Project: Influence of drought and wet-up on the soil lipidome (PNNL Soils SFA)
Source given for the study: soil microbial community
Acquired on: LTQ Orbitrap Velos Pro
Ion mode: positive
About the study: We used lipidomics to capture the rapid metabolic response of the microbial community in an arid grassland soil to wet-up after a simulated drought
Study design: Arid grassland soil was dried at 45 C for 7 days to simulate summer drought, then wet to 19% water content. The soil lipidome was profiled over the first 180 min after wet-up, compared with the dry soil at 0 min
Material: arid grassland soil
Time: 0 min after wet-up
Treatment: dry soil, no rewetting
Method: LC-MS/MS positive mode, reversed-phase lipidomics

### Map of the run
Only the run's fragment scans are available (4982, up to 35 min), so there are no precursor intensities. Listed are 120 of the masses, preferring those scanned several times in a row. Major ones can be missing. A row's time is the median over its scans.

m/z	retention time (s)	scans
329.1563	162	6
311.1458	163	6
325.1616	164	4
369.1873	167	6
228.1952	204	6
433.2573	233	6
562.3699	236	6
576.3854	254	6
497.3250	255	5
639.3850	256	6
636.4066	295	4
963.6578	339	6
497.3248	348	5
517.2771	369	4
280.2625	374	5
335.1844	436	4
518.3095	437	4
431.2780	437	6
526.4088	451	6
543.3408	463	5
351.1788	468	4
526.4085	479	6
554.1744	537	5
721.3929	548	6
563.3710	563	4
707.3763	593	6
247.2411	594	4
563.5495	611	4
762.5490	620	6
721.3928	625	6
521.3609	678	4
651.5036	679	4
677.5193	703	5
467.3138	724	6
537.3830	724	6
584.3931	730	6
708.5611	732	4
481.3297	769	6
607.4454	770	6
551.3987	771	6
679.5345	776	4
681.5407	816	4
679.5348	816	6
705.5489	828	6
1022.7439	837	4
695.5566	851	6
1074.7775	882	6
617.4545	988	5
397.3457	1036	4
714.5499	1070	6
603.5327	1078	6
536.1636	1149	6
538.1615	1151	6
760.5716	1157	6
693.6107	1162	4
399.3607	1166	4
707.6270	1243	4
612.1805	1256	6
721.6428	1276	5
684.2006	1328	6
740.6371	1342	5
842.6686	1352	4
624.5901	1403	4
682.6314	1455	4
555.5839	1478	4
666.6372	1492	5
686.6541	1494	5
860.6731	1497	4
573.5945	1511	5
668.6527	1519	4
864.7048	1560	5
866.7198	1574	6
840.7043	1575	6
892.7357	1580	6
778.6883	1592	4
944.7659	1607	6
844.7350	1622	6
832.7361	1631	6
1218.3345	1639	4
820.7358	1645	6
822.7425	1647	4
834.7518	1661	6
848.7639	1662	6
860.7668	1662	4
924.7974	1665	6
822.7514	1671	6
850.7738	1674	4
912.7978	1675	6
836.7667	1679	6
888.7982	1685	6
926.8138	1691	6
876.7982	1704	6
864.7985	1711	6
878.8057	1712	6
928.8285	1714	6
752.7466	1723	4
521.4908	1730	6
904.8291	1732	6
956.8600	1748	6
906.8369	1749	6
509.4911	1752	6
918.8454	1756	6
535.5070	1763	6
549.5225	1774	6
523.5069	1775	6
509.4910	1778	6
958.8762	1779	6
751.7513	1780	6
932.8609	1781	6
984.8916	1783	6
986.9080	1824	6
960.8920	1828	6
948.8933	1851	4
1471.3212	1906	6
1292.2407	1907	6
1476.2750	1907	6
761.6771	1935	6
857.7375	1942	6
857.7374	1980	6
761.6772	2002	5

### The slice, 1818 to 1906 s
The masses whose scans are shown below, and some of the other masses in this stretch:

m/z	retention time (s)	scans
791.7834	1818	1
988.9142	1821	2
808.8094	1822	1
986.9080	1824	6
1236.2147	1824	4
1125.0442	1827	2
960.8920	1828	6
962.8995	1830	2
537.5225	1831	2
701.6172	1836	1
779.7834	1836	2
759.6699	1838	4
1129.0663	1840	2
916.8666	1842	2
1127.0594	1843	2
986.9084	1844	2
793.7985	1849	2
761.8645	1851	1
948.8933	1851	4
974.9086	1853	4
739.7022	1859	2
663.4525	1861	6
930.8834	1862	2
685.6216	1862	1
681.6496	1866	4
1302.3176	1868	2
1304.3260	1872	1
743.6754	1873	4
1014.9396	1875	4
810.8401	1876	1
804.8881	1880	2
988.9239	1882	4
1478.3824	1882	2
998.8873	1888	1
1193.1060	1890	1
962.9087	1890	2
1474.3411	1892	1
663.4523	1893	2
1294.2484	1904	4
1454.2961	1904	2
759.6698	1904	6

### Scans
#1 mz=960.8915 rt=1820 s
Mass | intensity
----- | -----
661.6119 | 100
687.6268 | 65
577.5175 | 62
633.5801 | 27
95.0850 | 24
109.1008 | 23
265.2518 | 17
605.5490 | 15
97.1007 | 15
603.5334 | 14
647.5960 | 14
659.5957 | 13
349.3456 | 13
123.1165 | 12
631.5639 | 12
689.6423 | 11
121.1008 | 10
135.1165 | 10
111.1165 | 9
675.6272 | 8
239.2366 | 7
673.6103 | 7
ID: [M+NH4]+ of TG 58:2, C61H114O6 (rule-based lipid annotation).
Peak formulas, by exact mass:
  95.0850 = C7H11+
  97.1007 = C7H13+
  109.1008 = C8H13+
  111.1165 = C8H15+
  121.1008 = C9H13+
  123.1165 = C9H15+
  135.1165 = C10H15+
  239.2366 = C16H31O+
  265.2518 = C18H33O+
  349.3456 = C24H45O+
  577.5175 = C37H69O4+
  603.5334 = C39H71O4+
  605.5490 = C39H73O4+
  631.5639 = C41H75O4+
  633.5801 = C41H77O4+
  647.5960 = C42H79O4+
  659.5957 = C43H79O4+
  661.6119 = C43H81O4+
  673.6103 = C44H81O4+
  675.6272 = C44H83O4+
  687.6268 = C45H83O4+
  689.6423 = C45H85O4+

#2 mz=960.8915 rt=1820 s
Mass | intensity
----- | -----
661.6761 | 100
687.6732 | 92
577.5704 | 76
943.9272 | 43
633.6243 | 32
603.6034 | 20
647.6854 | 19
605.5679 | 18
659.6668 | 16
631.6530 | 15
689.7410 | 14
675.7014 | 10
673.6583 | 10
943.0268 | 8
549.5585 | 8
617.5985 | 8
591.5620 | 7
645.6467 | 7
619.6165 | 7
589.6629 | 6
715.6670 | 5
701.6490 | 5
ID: Tentative composition C61H118NO6+. This scan alone may not settle the call.

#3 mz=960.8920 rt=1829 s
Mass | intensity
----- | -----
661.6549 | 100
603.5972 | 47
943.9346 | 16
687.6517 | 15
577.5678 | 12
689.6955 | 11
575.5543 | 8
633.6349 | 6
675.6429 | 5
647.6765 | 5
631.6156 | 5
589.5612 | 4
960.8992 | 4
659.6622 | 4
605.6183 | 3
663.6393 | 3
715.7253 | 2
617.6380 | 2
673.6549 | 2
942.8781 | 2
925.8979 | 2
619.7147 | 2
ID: Tentative composition C61H118NO6+. This scan alone may not settle the call.

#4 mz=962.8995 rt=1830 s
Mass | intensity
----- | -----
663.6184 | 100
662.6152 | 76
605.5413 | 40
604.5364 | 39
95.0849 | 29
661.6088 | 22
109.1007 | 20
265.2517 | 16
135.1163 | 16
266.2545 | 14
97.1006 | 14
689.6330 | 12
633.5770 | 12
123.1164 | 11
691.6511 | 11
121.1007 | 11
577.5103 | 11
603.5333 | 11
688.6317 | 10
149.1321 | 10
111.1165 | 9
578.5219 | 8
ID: Tentative composition C61H118NO6+. The selected precursor is its M+2 isotope peak.

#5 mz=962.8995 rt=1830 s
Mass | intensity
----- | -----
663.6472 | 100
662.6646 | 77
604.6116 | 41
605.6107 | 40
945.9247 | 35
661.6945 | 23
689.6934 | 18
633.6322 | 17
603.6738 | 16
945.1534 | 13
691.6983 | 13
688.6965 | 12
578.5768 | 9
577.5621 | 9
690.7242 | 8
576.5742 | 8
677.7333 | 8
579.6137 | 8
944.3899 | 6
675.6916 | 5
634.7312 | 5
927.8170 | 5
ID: Tentative composition C61H118NO6+. The selected precursor is its M+2 isotope peak.

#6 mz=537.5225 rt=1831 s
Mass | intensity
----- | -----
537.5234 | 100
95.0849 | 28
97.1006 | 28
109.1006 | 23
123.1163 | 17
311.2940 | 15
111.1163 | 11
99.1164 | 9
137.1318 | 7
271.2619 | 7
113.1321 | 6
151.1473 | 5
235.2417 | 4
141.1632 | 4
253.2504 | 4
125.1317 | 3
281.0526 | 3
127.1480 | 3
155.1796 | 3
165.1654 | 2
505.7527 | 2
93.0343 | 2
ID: Candidate ion formulas, none certain: C35H69O3+, score 0.87. If right, neutral C35H68O3, [M+H]+. Assuming C35H69O3+: fragment formulas: 311.2940 C20H39O2+, 271.2619 C17H35O2+, 235.2417 C17H31+, 155.1796 C11H23+, 151.1473 C11H19+, 141.1632 C10H21+, 137.1318 C10H17+, 127.1480 C9H19+, 125.1317 C9H17+, 123.1163 C9H15+, 113.1321 C8H17+, 111.1163 C8H15+, 109.1006 C8H13+, 99.1164 C7H15+, 97.1006 C7H13+, 95.0849 C7H11+.

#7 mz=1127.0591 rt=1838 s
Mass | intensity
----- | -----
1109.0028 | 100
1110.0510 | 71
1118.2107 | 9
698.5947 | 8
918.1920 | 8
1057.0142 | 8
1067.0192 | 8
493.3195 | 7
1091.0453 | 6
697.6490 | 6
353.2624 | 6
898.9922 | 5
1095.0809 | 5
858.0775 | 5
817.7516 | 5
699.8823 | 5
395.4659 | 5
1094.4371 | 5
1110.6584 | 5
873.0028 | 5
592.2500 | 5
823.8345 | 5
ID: Tentative composition C73H140NO6+. This scan alone may not settle the call.

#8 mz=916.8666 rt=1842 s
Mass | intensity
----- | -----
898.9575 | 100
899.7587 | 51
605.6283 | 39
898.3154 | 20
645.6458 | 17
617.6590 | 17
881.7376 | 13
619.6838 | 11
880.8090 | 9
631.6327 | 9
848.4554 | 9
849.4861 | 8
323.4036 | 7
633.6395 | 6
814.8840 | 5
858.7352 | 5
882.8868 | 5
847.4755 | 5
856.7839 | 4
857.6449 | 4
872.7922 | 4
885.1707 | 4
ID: Tentative composition C59H114NO5+. This scan alone may not settle the call.

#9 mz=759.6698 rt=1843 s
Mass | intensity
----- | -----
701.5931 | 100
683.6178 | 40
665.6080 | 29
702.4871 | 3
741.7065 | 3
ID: Candidate ion formulas, none certain: C45H91O8+, score 0.24.

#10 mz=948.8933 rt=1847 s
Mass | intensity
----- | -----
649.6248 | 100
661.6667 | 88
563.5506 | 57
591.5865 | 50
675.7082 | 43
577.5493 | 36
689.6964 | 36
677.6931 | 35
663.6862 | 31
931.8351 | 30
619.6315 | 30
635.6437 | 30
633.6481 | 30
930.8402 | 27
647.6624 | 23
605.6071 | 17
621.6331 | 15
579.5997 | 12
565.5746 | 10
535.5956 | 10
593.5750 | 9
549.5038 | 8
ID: Tentative composition C60H118NO6+.

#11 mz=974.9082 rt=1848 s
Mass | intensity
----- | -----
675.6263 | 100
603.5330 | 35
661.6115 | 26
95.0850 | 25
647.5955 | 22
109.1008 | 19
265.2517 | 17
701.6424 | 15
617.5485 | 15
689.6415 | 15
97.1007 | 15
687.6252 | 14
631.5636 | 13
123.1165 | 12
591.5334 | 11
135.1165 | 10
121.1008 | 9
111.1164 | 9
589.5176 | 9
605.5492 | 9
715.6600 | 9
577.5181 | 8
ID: triacylglycerol; TG 59:2; C62H116O6; [M+NH4]+.
Peak formulas, by exact mass:
  95.0850 = C7H11+
  97.1007 = C7H13+
  109.1008 = C8H13+
  111.1164 = C8H15+
  121.1008 = C9H13+
  123.1165 = C9H15+
  135.1165 = C10H15+
  265.2517 = C18H33O+
  577.5181 = C37H69O4+
  589.5176 = C38H69O4+
  591.5334 = C38H71O4+
  603.5330 = C39H71O4+
  605.5492 = C39H73O4+
  617.5485 = C40H73O4+
  631.5636 = C41H75O4+
  647.5955 = C42H79O4+
  661.6115 = C43H81O4+
  675.6263 = C44H83O4+
  687.6252 = C45H83O4+
  689.6415 = C45H85O4+
  701.6424 = C46H85O4+
  715.6600 = C47H87O4+

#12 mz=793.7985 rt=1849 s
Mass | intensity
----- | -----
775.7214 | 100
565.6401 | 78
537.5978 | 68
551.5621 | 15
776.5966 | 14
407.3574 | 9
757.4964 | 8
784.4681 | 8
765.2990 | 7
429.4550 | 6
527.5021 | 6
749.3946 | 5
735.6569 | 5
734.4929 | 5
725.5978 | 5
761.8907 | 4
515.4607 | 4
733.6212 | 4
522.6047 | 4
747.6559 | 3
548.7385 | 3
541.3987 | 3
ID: Tentative composition C52H105O4+. This scan alone may not settle the call.

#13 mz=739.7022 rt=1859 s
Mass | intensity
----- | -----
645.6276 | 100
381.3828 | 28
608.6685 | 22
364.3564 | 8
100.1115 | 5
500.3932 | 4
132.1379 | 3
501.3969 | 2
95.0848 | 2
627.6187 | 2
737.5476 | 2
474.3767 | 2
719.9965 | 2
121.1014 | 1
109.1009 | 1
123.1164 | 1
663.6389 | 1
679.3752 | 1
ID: By mass alone: 100.1115 C6H14N+. Candidate ion formulas, none certain: C49H91N2O2+, score 0.44.

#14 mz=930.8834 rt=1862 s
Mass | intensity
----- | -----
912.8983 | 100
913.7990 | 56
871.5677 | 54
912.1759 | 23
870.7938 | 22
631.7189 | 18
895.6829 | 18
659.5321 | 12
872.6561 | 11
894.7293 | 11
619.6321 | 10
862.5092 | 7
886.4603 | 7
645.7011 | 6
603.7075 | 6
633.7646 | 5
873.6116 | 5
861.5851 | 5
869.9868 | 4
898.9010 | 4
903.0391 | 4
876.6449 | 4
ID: Tentative composition C60H116NO5+. This scan alone may not settle the call.

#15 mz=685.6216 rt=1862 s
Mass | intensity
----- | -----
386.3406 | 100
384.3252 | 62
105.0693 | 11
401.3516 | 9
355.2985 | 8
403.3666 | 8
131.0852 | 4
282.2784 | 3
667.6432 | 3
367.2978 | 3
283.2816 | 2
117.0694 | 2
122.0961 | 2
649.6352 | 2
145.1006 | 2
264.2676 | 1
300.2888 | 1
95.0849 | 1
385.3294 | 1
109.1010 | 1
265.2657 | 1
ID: Tentative composition C44H81N2O3+. (p = 0.67).
Possible structures for C44H80N2O3 [M+H]+ (probability):
  CCCCCCCCCCCCCCCCCC(=O)NCc1cccc(CNC(=O)CCCCCCCCCCC(O)CCCCCC)c1 (15%)
  CCCCCCCCCCCCCCCCCC(=O)NCc1ccc(CNC(=O)CCCCCCCCCCC(O)CCCCCC)cc1 (in silico) (4%)
  other (81%)
Peak formulas, by exact mass:
  105.0693 = C8H9+
  131.0852 = C10H11+
  355.2985 = C25H39O+
  384.3252 = C26H42NO+
  386.3406 = C26H44NO+
  401.3516 = C26H45N2O+
  403.3666 = C26H47N2O+

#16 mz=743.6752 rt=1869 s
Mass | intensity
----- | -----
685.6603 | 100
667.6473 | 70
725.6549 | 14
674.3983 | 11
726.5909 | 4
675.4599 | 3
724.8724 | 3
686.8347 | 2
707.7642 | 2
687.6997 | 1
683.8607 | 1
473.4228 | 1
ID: Tentative composition C49H88N2NaO+. This scan alone may not settle the call. (p = 0.90)

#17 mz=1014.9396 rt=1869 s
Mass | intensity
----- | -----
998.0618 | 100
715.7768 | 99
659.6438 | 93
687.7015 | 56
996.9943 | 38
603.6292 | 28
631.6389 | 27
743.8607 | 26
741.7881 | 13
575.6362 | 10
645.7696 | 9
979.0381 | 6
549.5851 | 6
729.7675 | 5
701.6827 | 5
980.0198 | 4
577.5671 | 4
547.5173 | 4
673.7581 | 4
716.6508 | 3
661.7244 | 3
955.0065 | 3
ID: Tentative composition C65H124NO6+.

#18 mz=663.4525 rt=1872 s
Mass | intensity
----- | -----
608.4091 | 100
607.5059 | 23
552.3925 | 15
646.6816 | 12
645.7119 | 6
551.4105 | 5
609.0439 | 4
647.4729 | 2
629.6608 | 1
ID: Ion formula C42H64O4P+; adduct and structure open. This scan alone may not settle the call.

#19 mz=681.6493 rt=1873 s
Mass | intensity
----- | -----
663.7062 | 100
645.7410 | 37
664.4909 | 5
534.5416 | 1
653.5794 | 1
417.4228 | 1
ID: Likely inorganic or metal-containing ion. (p = 0.80)

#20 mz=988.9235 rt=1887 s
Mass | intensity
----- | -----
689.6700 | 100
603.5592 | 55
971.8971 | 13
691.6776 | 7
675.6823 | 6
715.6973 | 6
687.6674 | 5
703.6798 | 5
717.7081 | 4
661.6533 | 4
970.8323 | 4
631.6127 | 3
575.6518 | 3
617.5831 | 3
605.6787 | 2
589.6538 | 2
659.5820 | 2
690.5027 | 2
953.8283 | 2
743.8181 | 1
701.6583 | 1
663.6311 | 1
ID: Tentative composition C63H122NO6+.

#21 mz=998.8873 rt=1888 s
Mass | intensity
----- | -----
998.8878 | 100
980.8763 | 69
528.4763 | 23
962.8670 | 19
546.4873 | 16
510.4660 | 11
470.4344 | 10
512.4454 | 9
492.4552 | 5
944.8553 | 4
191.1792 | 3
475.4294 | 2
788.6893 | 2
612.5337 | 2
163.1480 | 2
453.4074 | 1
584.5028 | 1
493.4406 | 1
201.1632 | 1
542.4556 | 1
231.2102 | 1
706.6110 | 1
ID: Neutral losses: H2O to 980.8763, 2 H2O to 962.8670.

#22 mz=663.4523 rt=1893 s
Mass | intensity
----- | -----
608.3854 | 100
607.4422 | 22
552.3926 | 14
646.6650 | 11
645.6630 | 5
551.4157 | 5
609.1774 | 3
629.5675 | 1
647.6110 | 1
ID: Ion formula C42H64O4P+; adduct and structure open. This scan alone may not settle the call. Some main peaks are unassigned, so the spectrum may be mixed.

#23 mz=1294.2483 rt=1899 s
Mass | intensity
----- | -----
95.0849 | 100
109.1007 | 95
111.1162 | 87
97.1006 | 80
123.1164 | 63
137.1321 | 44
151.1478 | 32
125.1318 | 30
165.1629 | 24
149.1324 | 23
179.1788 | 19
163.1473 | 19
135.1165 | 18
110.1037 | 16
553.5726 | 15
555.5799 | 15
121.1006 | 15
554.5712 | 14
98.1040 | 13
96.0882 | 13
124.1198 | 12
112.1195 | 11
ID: By mass alone: 165.1629 C12H21+, 163.1473 C12H19+, 151.1478 C11H19+, 149.1324 C11H17+, 137.1321 C10H17+, 135.1165 C10H15+, 125.1318 C9H17+, 123.1164 C9H15+, 121.1006 C9H13+, 111.1162 C8H15+, 109.1007 C8H13+, 97.1006 C7H13+, 95.0849 C7H11+.

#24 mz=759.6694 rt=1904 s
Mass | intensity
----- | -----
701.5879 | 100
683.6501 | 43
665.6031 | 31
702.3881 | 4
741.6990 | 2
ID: Candidate ion formulas, none certain: C45H91O8+, score 0.41.

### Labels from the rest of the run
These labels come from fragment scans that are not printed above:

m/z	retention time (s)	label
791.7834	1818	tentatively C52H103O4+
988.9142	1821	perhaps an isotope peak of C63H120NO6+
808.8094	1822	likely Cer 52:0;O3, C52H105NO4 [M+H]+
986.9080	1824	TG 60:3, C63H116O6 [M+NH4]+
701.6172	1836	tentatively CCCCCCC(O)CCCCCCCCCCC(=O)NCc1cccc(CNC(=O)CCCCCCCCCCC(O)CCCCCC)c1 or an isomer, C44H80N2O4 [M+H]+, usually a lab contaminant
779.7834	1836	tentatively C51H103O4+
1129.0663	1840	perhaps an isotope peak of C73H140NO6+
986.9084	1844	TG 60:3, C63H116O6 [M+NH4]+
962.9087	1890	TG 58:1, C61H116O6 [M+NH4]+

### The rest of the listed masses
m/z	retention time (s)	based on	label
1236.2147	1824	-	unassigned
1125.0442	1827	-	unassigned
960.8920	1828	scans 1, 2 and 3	TG 58:2, C61H114O6 [M+NH4]+
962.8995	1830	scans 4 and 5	perhaps an isotope peak of C61H118NO6+
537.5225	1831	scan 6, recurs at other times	unassigned (perhaps background, or a peak's tail)
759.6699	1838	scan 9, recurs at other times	unassigned (perhaps background, or a peak's tail)
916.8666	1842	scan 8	tentatively C59H114NO5+
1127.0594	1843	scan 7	tentatively C73H140NO6+
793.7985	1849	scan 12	tentatively C52H105O4+
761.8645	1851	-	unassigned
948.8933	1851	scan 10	tentatively C60H118NO6+
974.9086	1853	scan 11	TG 59:2, C62H116O6 [M+NH4]+
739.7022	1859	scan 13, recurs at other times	unassigned (perhaps background, or a peak's tail)
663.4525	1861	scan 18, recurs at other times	probably C42H64O4P+ (perhaps background, or a peak's tail)
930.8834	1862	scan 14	tentatively C60H116NO5+
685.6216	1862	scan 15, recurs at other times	tentatively C44H81N2O3+ (perhaps background, or a peak's tail)
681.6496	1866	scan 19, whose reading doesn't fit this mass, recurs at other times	unassigned (perhaps background, or a peak's tail)
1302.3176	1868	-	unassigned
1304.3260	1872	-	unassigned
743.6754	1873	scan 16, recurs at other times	tentatively C49H88N2NaO+ (perhaps background, or a peak's tail)
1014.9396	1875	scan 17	tentatively C65H124NO6+
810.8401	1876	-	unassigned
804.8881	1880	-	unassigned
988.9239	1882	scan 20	tentatively C63H122NO6+
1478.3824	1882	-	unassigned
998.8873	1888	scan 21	unassigned
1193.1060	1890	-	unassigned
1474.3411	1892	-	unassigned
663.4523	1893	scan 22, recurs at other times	probably C42H64O4P+ (the spectrum may be mixed) (perhaps background, or a peak's tail)
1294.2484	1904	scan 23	unassigned
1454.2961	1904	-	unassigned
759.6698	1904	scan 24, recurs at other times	unassigned (perhaps background, or a peak's tail)